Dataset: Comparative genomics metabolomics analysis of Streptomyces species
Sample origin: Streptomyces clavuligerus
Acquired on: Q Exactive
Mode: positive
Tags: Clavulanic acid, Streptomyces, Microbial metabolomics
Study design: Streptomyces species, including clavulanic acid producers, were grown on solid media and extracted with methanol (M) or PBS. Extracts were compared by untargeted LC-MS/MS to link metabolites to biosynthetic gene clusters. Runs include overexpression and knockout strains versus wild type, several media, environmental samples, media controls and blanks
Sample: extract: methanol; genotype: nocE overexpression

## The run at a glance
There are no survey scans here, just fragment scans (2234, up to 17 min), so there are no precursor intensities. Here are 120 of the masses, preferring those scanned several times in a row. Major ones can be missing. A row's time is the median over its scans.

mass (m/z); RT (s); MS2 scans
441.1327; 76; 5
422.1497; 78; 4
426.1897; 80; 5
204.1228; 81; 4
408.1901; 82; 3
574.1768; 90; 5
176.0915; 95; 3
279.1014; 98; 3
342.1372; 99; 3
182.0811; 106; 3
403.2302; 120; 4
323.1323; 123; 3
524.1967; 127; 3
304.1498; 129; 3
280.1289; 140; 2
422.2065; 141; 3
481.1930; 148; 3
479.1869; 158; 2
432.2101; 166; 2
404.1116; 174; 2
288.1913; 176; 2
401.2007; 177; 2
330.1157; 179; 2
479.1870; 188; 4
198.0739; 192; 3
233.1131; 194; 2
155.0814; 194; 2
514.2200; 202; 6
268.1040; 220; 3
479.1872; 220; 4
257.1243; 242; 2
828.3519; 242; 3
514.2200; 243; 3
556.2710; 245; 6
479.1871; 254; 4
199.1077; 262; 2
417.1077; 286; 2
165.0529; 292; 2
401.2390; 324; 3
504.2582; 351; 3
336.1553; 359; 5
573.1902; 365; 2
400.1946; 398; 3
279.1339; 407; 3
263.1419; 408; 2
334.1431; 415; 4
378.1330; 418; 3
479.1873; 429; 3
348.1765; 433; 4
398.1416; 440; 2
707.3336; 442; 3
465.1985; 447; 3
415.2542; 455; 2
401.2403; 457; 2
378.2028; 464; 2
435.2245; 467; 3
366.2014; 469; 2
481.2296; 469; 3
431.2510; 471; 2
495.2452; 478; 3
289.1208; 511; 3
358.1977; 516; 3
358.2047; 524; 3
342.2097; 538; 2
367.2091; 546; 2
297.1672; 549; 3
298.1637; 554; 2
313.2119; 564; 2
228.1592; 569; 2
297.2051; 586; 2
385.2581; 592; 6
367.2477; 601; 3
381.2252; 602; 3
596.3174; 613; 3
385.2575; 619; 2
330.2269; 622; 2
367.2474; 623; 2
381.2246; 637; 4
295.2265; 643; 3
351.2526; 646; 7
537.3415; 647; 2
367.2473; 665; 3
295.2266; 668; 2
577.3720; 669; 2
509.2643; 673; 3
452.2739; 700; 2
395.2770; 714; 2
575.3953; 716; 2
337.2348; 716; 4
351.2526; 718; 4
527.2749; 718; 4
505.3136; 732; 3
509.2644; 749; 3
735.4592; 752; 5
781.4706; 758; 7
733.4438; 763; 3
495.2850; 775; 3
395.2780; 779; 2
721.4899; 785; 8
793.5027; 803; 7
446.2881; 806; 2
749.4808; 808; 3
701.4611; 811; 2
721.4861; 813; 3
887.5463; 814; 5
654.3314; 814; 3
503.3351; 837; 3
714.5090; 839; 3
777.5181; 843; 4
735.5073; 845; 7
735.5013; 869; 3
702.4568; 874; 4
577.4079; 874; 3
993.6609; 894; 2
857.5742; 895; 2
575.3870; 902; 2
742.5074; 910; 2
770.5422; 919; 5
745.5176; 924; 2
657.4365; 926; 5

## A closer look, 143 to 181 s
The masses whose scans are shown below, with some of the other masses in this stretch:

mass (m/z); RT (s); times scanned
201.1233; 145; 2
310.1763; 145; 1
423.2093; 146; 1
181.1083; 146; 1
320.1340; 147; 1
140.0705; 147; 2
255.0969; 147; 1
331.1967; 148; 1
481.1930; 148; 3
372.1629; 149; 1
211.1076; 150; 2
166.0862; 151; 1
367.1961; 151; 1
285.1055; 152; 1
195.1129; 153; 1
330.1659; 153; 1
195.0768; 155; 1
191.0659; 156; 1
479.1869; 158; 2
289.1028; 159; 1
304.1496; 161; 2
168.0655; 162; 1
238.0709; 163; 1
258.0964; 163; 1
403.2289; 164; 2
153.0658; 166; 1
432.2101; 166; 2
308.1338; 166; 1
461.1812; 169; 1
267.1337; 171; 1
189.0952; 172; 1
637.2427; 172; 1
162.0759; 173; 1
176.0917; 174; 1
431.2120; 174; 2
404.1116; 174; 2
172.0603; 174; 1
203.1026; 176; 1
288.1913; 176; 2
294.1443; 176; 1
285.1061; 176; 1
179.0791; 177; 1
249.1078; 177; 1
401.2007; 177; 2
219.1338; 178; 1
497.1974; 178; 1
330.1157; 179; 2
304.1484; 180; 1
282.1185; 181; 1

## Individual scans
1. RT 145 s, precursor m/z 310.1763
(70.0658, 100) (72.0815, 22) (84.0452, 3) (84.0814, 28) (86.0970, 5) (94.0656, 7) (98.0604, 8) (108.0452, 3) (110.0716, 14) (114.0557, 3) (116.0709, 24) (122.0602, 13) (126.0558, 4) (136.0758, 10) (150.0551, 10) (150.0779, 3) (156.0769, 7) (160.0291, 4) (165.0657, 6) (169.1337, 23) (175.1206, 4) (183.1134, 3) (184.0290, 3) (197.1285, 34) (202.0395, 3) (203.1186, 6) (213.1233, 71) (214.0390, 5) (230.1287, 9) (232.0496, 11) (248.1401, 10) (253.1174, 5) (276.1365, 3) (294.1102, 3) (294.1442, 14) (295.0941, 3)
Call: Likely formula C15H23N3O4 ([M+H]+, ion C15H24N3O4+). (p = 0.98).
Peak assignments: 294.1442 = C14H20N3O4+ (loss of CH4); 248.1401 = C13H18N3O2+ (loss of C2H6O2); 230.1287 = C13H16N3O+; 213.1233 = C10H17N2O3+ (loss of C5H7NO); 203.1186 = C12H15N2O+; 197.1285 = C10H17N2O2+; 169.1337 = C9H17N2O+; 165.0657 = C8H9N2O2+; 156.0769 = C6H10N3O2+; 150.0551 = C8H8NO2+; 136.0758 = C8H10NO+; 122.0602 = C7H8NO+; 116.0709 = C5H10NO2+; 110.0716 = C5H8N3+; 98.0604 = C5H8NO+; 94.0656 = C6H8N+; 86.0970 = C5H12N+; 84.0814 = C5H10N+; 72.0815 = C4H10N+; 70.0658 = C4H8N+

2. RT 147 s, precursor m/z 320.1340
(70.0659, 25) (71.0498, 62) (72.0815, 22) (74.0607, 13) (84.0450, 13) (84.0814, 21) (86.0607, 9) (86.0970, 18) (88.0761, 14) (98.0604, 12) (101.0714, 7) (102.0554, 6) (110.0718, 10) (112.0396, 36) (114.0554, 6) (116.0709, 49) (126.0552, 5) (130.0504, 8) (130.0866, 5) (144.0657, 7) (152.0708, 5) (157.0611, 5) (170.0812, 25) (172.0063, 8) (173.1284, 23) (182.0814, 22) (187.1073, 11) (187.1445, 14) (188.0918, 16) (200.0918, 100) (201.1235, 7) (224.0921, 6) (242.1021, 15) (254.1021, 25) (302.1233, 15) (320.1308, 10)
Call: Precursor ion composition C13H22NO8+; no structure assigned.
Peak assignments: 320.1308 = C13H22NO8+ precursor; 302.1233 = C13H20NO7+ (loss of H2O); 254.1021 = C12H16NO5+; 242.1021 = C11H16NO5+ (loss of C2H6O3); 224.0921 = C11H14NO4+; 200.0918 = C9H14NO4+; 188.0918 = C8H14NO4+; 182.0814 = C9H12NO3+; 170.0812 = C8H12NO3+; 152.0708 = C8H10NO2+; 144.0657 = C6H10NO3+; 130.0866 = C6H12NO2+; 130.0504 = C5H8NO3+; 126.0552 = C6H8NO2+; 116.0709 = C5H10NO2+; 114.0554 = C5H8NO2+; 112.0396 = C5H6NO2+; 102.0554 = C4H8NO2+; 98.0604 = C5H8NO+; 88.0761 = C4H10NO+; 86.0970 = C5H12N+; 86.0607 = C4H8NO+; 84.0814 = C5H10N+; 84.0450 = C4H6NO+; 74.0607 = C3H8NO+; 72.0815 = C4H10N+; 71.0498 = C4H7O+; 70.0659 = C4H8N+

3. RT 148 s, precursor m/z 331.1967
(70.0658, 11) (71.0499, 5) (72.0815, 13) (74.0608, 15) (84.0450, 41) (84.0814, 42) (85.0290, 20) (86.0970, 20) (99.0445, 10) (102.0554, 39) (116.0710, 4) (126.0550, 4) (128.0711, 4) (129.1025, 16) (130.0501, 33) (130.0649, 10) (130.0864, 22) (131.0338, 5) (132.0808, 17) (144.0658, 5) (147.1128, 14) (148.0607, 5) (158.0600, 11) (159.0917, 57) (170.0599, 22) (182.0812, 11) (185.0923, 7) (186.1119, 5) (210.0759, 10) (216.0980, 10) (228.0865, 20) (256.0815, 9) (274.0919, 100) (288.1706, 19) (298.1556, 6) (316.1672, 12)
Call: By mass alone: 159.0917 C10H11N2+, 147.1128 C6H15N2O2+, 132.0808 C9H10N+, 130.0864 C6H12NO2+, 130.0649 C9H8N+, 130.0501 C5H8NO3+, 129.1025 C6H13N2O+, 102.0554 C4H8NO2+, 99.0445 C5H7O2+, 86.0970 C5H12N+, 85.0290 C4H5O2+, 84.0814 C5H10N+, 84.0450 C4H6NO+, 74.0608 C3H8NO+, 72.0815 C4H10N+, 70.0658 C4H8N+. Often a marker: 159.0917 (tryptophan immonium), 86.0970 (leucine or isoleucine immonium), 84.0814 (lysine or pipecolate immonium); isomers are possible. No formula scored well. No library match.

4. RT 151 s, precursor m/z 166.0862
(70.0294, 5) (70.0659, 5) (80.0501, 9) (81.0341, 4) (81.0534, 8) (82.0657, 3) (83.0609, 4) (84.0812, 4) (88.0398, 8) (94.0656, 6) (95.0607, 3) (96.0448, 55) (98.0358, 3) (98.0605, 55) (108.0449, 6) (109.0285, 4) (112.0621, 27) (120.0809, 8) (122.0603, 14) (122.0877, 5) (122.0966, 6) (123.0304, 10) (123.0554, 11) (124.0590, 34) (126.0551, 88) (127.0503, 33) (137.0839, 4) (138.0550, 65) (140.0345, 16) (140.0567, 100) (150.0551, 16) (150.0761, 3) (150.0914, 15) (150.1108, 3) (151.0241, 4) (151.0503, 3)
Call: Likely formula C9H11NO2 ([M+H]+, ion C9H12NO2+). (p = 0.94).
Peak assignments: 150.0551 = C8H8NO2+ (loss of CH4); 138.0550 = C7H8NO2+ (loss of C2H4); 126.0551 = C6H8NO2+ (loss of C3H4); 122.0966 = C8H12N+ (loss of CO2); 122.0603 = C7H8NO+ (loss of C2H4O); 120.0809 = C8H10N+ (loss of CH2O2); 109.0285 = C6H5O2+ (loss of C3H7N); 108.0449 = C6H6NO+ (loss of C3H6O); 98.0605 = C5H8NO+ (loss of C4H4O); 96.0448 = C5H6NO+ (loss of C4H6O); 94.0656 = C6H8N+ (loss of C3H4O2); 88.0398 = C3H6NO2+ (loss of C6H6); 81.0341 = C5H5O+ (loss of C4H7NO); 80.0501 = C5H6N+ (loss of C4H6O2); 70.0659 = C4H8N+ (loss of C5H4O2); 70.0294 = C3H4NO+ (loss of C6H8O)
Candidates for C9H11NO2 [M+H]+, with the chance of each: Ethyl 3-aminobenzoate, CCOC(=O)c1cccc(N)c1, p=0.10; 5-morpholin-4-ylpent-2-en-4-ynal, O=CC=CC#CN1CCOCC1, p=0.07; benzocaine, CCOC(=O)c1ccc(N)cc1, p=0.05; none of these, p=0.78

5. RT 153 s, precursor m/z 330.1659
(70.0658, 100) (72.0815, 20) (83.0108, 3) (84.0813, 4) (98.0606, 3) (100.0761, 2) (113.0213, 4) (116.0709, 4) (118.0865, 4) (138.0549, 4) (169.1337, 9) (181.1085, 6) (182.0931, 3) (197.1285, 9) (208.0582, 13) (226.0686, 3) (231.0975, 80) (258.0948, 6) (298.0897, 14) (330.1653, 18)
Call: Likely formula C14H23N3O6 ([M+H]+, ion C14H24N3O6+). (p = 0.99).
Peak assignments: 330.1653 = C14H24N3O6+ precursor; 231.0975 = C9H15N2O5+ (loss of C5H9NO); 197.1285 = C10H17N2O2+; 169.1337 = C9H17N2O+; 116.0709 = C5H10NO2+; 72.0815 = C4H10N+; 70.0658 = C4H8N+
Candidates for C14H23N3O6 [M+H]+, with the chance of each: Val-Pro-Asp, CC(C)C(N)C(=O)N1CCCC1C(=O)NC(CC(=O)O)C(=O)O, p=0.43; none of these, p=0.57

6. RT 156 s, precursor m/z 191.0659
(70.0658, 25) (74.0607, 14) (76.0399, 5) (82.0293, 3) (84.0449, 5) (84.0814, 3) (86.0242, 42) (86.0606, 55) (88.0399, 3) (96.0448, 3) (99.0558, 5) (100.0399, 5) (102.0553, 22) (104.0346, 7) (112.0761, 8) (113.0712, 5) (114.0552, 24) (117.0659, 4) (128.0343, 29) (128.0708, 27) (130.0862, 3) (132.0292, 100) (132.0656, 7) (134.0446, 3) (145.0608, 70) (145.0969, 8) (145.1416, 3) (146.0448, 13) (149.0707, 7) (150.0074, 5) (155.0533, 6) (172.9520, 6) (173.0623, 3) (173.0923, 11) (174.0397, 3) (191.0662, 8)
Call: Likely formula C6H10N2O5 ([M+H]+, ion C6H11N2O5+). (p = 0.98). Class: Carboxylic acids and derivatives.
Peak assignments: 191.0662 = C6H11N2O5+ precursor; 146.0448 = C5H8NO4+ (loss of CH3NO); 145.0608 = C5H9N2O3+ (loss of CH2O2); 132.0656 = C5H10NO3+ (loss of CHNO2); 132.0292 = C4H6NO4+ (loss of C2H5NO); 128.0343 = C5H6NO3+ (loss of CH5NO2); 114.0552 = C5H8NO2+ (loss of CH3NO3); 113.0712 = C5H9N2O+ (loss of CH2O4); 104.0346 = C3H6NO3+ (loss of C3H5NO2); 102.0553 = C4H8NO2+ (loss of C2H3NO3); 100.0399 = C4H6NO2+ (loss of C2H5NO3); 99.0558 = C4H7N2O+ (loss of C2H4O4); 86.0606 = C4H8NO+; 86.0242 = C3H4NO2+; 84.0449 = C4H6NO+; 76.0399 = C2H6NO2+; 74.0607 = C3H8NO+; 70.0658 = C4H8N+
Candidates for C6H10N2O5 [M+H]+, with the chance of each: 4-amino-2-(carboxymethylamino)-4-oxobutanoic acid, NC(=O)CC(NCC(=O)O)C(=O)O (in silico), p=0.19; none of these, p=0.81

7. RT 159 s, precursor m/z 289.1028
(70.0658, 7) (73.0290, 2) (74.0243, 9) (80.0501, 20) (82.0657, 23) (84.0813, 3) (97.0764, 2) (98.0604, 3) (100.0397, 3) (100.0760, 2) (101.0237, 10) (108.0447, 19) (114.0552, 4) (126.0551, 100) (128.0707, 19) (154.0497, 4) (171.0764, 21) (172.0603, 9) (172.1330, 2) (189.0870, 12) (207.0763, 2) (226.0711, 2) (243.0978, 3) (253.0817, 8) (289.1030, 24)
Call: Likely formula C11H16N2O7 ([M+H]+, ion C11H17N2O7+). (p = 0.93). Class: Carboxylic acids and derivatives.
Peak assignments: 289.1030 = C11H17N2O7+ precursor; 253.0817 = C11H13N2O5+ (loss of 2 H2O); 189.0870 = C7H13N2O4+; 172.0603 = C7H10NO4+; 171.0764 = C7H11N2O3+; 154.0497 = C7H8NO3+; 128.0707 = C6H10NO2+; 126.0551 = C6H8NO2+; 114.0552 = C5H8NO2+; 108.0447 = C6H6NO+; 101.0237 = C4H5O3+; 82.0657 = C5H8N+; 80.0501 = C5H6N+; 74.0243 = C2H4NO2+; 70.0658 = C4H8N+

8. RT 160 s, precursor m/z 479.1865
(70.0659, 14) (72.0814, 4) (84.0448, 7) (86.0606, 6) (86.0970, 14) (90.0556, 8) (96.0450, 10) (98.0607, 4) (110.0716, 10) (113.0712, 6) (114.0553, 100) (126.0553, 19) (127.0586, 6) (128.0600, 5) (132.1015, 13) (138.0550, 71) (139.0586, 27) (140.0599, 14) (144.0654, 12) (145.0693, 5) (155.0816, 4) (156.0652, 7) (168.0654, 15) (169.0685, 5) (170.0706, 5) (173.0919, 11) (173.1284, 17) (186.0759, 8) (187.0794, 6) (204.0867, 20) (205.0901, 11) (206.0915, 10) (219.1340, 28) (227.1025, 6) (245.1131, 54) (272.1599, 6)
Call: Composition C19H31N2O12+; not identified further. (p = 0.93).
Peak assignments: 245.1131 = C10H17N2O5+; 227.1025 = C10H15N2O4+; 219.1340 = C9H19N2O4+; 204.0867 = C8H14NO5+; 186.0759 = C8H12NO4+; 173.1284 = C8H17N2O2+; 173.0919 = C7H13N2O3+; 168.0654 = C8H10NO3+; 156.0652 = C7H10NO3+; 144.0654 = C6H10NO3+; 138.0550 = C7H8NO2+; 132.1015 = C6H14NO2+; 126.0553 = C6H8NO2+; 114.0553 = C5H8NO2+; 113.0712 = C5H9N2O+; 98.0607 = C5H8NO+; 96.0450 = C5H6NO+; 90.0556 = C3H8NO2+; 86.0970 = C5H12N+; 86.0606 = C4H8NO+; 84.0448 = C4H6NO+; 72.0814 = C4H10N+; 70.0659 = C4H8N+

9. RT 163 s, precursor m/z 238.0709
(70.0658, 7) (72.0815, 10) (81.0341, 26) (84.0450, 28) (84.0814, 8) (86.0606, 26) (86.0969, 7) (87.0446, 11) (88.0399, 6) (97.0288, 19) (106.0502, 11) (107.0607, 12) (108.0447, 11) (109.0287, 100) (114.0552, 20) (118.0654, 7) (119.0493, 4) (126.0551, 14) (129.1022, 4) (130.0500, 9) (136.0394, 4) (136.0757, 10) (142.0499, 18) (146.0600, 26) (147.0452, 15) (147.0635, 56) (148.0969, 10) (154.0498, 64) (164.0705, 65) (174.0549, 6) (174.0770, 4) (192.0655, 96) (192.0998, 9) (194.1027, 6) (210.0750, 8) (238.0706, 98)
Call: Likely formula C11H11NO5 ([M+H]+, ion C11H12NO5+). (p = 0.78).
Peak assignments: 238.0706 = C11H12NO5+ precursor; 192.0655 = C10H10NO3+ (loss of CH2O2); 174.0549 = C10H8NO2+ (loss of CH2O2 + H2O); 164.0705 = C9H10NO2+ (loss of C2H2O3); 154.0498 = C7H8NO3+ (loss of C4H4O2); 147.0452 = C9H7O2+ (loss of C2H5NO3); 146.0600 = C9H8NO+ (loss of C2H4O4); 142.0499 = C6H8NO3+ (loss of C5H4O2); 136.0757 = C8H10NO+; 136.0394 = C7H6NO2+; 130.0500 = C5H8NO3+; 126.0551 = C6H8NO2+; 119.0493 = C8H7O+; 118.0654 = C8H8N+; 114.0552 = C5H8NO2+; 109.0287 = C6H5O2+; 108.0447 = C6H6NO+; 106.0502 = C3H8NO3+; 97.0288 = C5H5O2+; 88.0399 = C3H6NO2+; 87.0446 = C4H7O2+; 86.0606 = C4H8NO+; 84.0450 = C4H6NO+; 81.0341 = C5H5O+; 70.0658 = C4H8N+
Candidates for C11H11NO5 [M+H]+, with the chance of each: O=C(CN1C(=O)CCC1C(=O)O)c1ccco1, p=0.37; none of these, p=0.63

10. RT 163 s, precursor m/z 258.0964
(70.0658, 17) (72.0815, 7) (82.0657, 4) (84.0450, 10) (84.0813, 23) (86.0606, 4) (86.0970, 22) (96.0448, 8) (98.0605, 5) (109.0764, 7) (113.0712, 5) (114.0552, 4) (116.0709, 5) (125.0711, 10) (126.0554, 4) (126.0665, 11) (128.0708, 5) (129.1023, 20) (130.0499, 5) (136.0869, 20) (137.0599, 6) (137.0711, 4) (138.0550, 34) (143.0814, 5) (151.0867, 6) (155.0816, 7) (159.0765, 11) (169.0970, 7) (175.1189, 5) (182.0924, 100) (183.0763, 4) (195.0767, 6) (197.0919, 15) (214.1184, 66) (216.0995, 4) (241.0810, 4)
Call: By mass alone: 155.0816 C7H11N2O2+, 151.0867 C8H11N2O+, 138.0550 C7H8NO2+, 136.0869 C7H10N3+, 130.0499 C5H8NO3+, 126.0665 C5H8N3O+, 125.0711 C6H9N2O+, 109.0764 C6H9N2+, 98.0605 C5H8NO+, 96.0448 C5H6NO+, 86.0970 C5H12N+, 84.0813 C5H10N+, 84.0450 C4H6NO+, 72.0815 C4H10N+, 70.0658 C4H8N+. Often a marker: 86.0970 (leucine or isoleucine immonium), 84.0813 (lysine or pipecolate immonium), 70.0658 (proline immonium); isomers are possible. No formula scored well. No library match.

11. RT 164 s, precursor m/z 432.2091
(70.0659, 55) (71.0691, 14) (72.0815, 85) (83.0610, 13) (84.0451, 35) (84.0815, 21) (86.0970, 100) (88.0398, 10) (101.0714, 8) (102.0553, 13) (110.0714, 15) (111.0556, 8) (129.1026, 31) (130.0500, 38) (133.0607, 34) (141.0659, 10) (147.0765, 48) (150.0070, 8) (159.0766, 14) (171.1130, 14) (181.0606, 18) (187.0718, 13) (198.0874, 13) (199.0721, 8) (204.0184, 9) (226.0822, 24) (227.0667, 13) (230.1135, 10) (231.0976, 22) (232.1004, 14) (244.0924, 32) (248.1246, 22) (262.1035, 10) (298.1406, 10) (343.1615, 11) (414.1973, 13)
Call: By mass alone: 171.1130 C8H15N2O2+, 159.0766 C6H11N2O3+, 147.0765 C5H11N2O3+, 141.0659 C6H9N2O2+, 130.0500 C5H8NO3+, 129.1026 C6H13N2O+, 111.0556 C5H7N2O+, 110.0714 C5H8N3+, 102.0553 C4H8NO2+, 101.0714 C4H9N2O+, 88.0398 C3H6NO2+, 86.0970 C5H12N+, 84.0815 C5H10N+, 84.0451 C4H6NO+, 83.0610 C4H7N2+, 72.0815 C4H10N+, 70.0659 C4H8N+. Often a marker: 110.0714 (histidine immonium), 86.0970 (leucine or isoleucine immonium), 84.0815 (lysine or pipecolate immonium); isomers are possible. Candidate ion formulas, none certain: C17H30N5O8+, score 0.36. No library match.

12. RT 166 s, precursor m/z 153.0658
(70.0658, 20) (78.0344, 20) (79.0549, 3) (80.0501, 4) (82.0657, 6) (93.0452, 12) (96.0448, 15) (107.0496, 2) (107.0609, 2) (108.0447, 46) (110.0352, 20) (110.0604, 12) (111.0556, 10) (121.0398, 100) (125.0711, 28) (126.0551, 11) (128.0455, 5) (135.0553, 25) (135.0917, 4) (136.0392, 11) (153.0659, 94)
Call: Likely formula C7H8N2O2 ([M+H]+, ion C7H9N2O2+). (p = 0.83).
Peak assignments: 153.0659 = C7H9N2O2+ precursor; 136.0392 = C7H6NO2+ (loss of NH3); 135.0553 = C7H7N2O+ (loss of H2O); 126.0551 = C6H8NO2+ (loss of HCN); 125.0711 = C6H9N2O+ (loss of CO); 121.0398 = C6H5N2O+ (loss of CH4O); 111.0556 = C5H7N2O+ (loss of C2H2O); 110.0604 = C6H8NO+ (loss of HNCO); 108.0447 = C6H6NO+ (loss of CH3NO); 96.0448 = C5H6NO+ (loss of C2H3NO); 93.0452 = C5H5N2+ (loss of C2H4O2); 82.0657 = C5H8N+ (loss of C2HNO2); 80.0501 = C5H6N+ (loss of C2H3NO2); 78.0344 = C5H4N+ (loss of C2H5NO2); 70.0658 = C4H8N+ (loss of C3HNO2)

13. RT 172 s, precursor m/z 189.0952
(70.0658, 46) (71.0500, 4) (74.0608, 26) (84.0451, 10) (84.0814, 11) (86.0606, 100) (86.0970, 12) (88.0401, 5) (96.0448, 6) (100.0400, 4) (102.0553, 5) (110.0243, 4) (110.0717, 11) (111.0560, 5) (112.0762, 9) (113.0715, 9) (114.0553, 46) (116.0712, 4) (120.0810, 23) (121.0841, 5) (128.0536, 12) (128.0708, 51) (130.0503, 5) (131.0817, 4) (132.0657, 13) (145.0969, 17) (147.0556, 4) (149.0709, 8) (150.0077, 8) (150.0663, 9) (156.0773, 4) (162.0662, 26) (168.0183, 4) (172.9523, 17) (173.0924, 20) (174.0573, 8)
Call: By mass alone: 113.0715 C5H9N2O+, 112.0762 C6H10NO+. No formula scored well. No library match.

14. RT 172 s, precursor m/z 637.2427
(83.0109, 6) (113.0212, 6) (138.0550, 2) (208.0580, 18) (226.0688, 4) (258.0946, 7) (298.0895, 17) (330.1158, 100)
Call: Composition C24H42N2NaO16+; not identified further. (p = 0.96). Class: Organooxygen compounds.
Peak assignments: 330.1158 = C12H21NNaO8+; 298.0895 = C11H17NNaO7+; 258.0946 = C9H17NNaO6+; 208.0580 = C8H11NNaO4+; 113.0212 = C3H6NaO3+; 83.0109 = C2H4NaO2+

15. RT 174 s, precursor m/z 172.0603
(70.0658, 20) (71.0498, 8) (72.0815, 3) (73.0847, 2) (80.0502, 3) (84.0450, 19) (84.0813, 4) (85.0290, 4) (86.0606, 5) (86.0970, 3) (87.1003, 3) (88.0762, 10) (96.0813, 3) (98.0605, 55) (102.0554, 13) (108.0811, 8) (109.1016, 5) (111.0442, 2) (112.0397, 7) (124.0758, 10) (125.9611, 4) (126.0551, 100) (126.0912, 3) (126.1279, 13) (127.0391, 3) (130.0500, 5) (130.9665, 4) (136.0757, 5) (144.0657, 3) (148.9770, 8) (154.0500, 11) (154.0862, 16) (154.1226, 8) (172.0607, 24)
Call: Composition C7H10NO4+; not identified further. (p = 1.00).
Peak assignments: 172.0607 = C7H10NO4+ precursor; 154.0500 = C7H8NO3+ (loss of H2O); 130.0500 = C5H8NO3+ (loss of C2H2O); 126.0551 = C6H8NO2+ (loss of CH2O2); 112.0397 = C5H6NO2+ (loss of C2H4O2); 102.0554 = C4H8NO2+ (loss of C3H2O2); 98.0605 = C5H8NO+ (loss of C2H2O3); 88.0762 = C4H10NO+ (loss of C3O3); 86.0606 = C4H8NO+ (loss of C3H2O3); 85.0290 = C4H5O2+ (loss of C3H5NO2); 84.0450 = C4H6NO+ (loss of C3H4O3); 71.0498 = C4H7O+; 70.0658 = C4H8N+
Candidates, with the chance of each: N-acetyl-dl-glutamic acid, CC(=O)NC(CCC(=O)O)C(=O)O as [M+H-H2O]+, p=0.07; CC(=O)C(=O)NC(C(=O)O)C(C)O as [M+H-H2O]+ (in silico), p=0.06; 2-(ethynylamino)pentanedioic acid, C#CNC(CCC(=O)O)C(=O)O as [M+H]+, p=0.06; 1-oxaldehydoylpyrrolidine-2-carboxylic acid, O=CC(=O)N1CCCC1C(=O)O as [M+H]+, p=0.04; none of these, p=0.77

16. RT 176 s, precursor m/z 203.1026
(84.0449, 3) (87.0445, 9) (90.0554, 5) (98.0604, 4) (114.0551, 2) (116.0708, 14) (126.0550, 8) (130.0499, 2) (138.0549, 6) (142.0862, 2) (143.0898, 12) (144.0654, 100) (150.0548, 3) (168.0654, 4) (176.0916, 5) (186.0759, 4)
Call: Composition C8H15N2O4+; not identified further. (p = 1.00).
Peak assignments: 176.0916 = C7H14NO4+ (loss of HCN); 144.0654 = C6H10NO3+ (loss of C2H5NO); 138.0549 = C7H8NO2+; 126.0550 = C6H8NO2+ (loss of C2H7NO2); 116.0708 = C5H10NO2+ (loss of C3H5NO2); 90.0554 = C3H8NO2+; 87.0445 = C4H7O2+

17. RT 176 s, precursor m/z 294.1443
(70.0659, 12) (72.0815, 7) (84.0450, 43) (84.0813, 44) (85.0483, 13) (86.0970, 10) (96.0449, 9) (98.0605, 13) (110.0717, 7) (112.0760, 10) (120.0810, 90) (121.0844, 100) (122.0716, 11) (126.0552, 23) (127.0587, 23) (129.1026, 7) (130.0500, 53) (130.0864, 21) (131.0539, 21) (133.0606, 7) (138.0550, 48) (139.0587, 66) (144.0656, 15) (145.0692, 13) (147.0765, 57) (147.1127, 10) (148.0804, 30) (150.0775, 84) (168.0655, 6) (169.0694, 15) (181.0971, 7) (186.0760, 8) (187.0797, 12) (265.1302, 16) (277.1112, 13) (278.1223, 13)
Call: Composition C14H20N3O4+; not identified further. (p = 0.98). Class: Carboxylic acids and derivatives.
Peak assignments: 186.0760 = C8H12NO4+; 181.0971 = C9H13N2O2+; 168.0655 = C8H10NO3+; 147.1127 = C6H15N2O2+; 147.0765 = C5H11N2O3+; 144.0656 = C6H10NO3+; 138.0550 = C7H8NO2+; 130.0864 = C6H12NO2+; 130.0500 = C5H8NO3+; 129.1026 = C6H13N2O+; 126.0552 = C6H8NO2+; 122.0716 = C6H8N3+; 120.0810 = C8H10N+; 112.0760 = C6H10NO+; 110.0717 = C5H8N3+; 98.0605 = C5H8NO+; 96.0449 = C5H6NO+; 86.0970 = C5H12N+; 84.0813 = C5H10N+; 84.0450 = C4H6NO+; 72.0815 = C4H10N+; 70.0659 = C4H8N+

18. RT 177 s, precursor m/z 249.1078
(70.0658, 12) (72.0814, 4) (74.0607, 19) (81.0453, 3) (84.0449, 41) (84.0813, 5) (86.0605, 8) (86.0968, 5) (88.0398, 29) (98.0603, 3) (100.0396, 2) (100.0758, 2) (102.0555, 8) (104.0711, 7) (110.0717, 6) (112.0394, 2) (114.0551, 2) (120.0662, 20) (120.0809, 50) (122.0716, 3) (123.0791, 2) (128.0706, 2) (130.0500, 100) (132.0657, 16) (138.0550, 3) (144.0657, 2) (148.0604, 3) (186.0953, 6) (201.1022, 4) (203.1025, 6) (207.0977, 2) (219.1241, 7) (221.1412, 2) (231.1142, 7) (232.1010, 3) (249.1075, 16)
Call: Likely formula C9H16N2O6 ([M+H]+, ion C9H17N2O6+). (p = 0.99). Class: Carboxylic acids and derivatives.
Peak assignments: 249.1075 = C9H17N2O6+ precursor; 203.1025 = C8H15N2O4+ (loss of CH2O2); 132.0657 = C5H10NO3+; 130.0500 = C5H8NO3+; 120.0809 = C8H10N+; 120.0662 = C4H10NO3+; 104.0711 = C4H10NO2+; 102.0555 = C4H8NO2+; 88.0398 = C3H6NO2+; 86.0968 = C5H12N+; 86.0605 = C4H8NO+; 84.0813 = C5H10N+; 84.0449 = C4H6NO+; 74.0607 = C3H8NO+; 72.0814 = C4H10N+; 70.0658 = C4H8N+

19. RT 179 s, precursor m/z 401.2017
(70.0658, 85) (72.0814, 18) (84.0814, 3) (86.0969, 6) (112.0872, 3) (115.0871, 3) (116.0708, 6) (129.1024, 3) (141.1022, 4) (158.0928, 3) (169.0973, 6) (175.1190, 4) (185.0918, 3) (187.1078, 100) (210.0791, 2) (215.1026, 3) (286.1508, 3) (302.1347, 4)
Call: Likely formula C17H28N4O7 ([M+H]+, ion C17H29N4O7+). (p = 0.94). Class: Polypeptides.
Peak assignments: 302.1347 = C12H20N3O6+ (loss of C5H9NO); 187.1078 = C8H15N2O3+; 175.1190 = C6H15N4O2+; 169.0973 = C8H13N2O2+; 141.1022 = C7H13N2O+; 116.0708 = C5H10NO2+; 86.0969 = C5H12N+; 72.0814 = C4H10N+; 70.0658 = C4H8N+
Candidates for C17H28N4O7 [M+H]+, with the chance of each: CC(NC(=O)C1CCCN1C(=O)C(CC(=O)O)NC(=O)C(N)C(C)C)C(=O)O (in silico), p=0.16; none of these, p=0.84

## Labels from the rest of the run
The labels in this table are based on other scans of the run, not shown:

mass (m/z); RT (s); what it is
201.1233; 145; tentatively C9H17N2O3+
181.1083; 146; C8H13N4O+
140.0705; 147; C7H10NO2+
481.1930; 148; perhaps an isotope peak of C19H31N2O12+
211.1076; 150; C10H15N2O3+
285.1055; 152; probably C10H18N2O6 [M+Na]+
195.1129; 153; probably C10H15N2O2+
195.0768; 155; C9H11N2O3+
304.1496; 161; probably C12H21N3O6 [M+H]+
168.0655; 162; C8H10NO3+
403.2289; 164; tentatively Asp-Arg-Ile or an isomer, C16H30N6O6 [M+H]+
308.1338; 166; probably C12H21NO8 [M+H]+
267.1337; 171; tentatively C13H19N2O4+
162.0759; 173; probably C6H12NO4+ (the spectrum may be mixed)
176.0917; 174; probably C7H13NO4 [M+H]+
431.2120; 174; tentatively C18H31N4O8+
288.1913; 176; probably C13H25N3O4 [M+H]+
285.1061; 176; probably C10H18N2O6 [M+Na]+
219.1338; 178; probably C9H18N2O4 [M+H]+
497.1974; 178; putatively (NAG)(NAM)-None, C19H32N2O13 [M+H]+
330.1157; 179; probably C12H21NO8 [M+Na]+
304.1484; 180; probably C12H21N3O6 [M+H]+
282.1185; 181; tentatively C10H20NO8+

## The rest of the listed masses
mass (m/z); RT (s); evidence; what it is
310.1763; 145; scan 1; probably C15H23N3O4 [M+H]+
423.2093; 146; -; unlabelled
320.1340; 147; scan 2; C13H22NO8+
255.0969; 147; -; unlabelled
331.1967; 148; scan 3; unlabelled
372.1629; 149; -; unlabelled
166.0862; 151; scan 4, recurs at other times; probably C9H11NO2 [M+H]+ (perhaps background, or a peak's tail)
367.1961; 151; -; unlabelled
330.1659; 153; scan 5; probably C14H23N3O6 [M+H]+
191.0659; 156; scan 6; probably C6H10N2O5 [M+H]+
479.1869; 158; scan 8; C19H31N2O12+
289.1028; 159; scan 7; probably C11H16N2O7 [M+H]+
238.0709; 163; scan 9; probably C11H11NO5 [M+H]+
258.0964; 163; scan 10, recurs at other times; unlabelled (perhaps background, or a peak's tail)
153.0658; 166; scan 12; probably C7H8N2O2 [M+H]+
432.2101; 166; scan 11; unlabelled
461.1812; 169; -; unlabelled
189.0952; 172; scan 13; unlabelled
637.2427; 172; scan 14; C24H42N2NaO16+
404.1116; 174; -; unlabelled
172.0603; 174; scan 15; C7H10NO4+
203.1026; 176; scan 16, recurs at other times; C8H15N2O4+ (perhaps background, or a peak's tail)
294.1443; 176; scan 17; C14H20N3O4+
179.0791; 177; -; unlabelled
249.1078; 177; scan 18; probably C9H16N2O6 [M+H]+
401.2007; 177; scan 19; probably C17H28N4O7 [M+H]+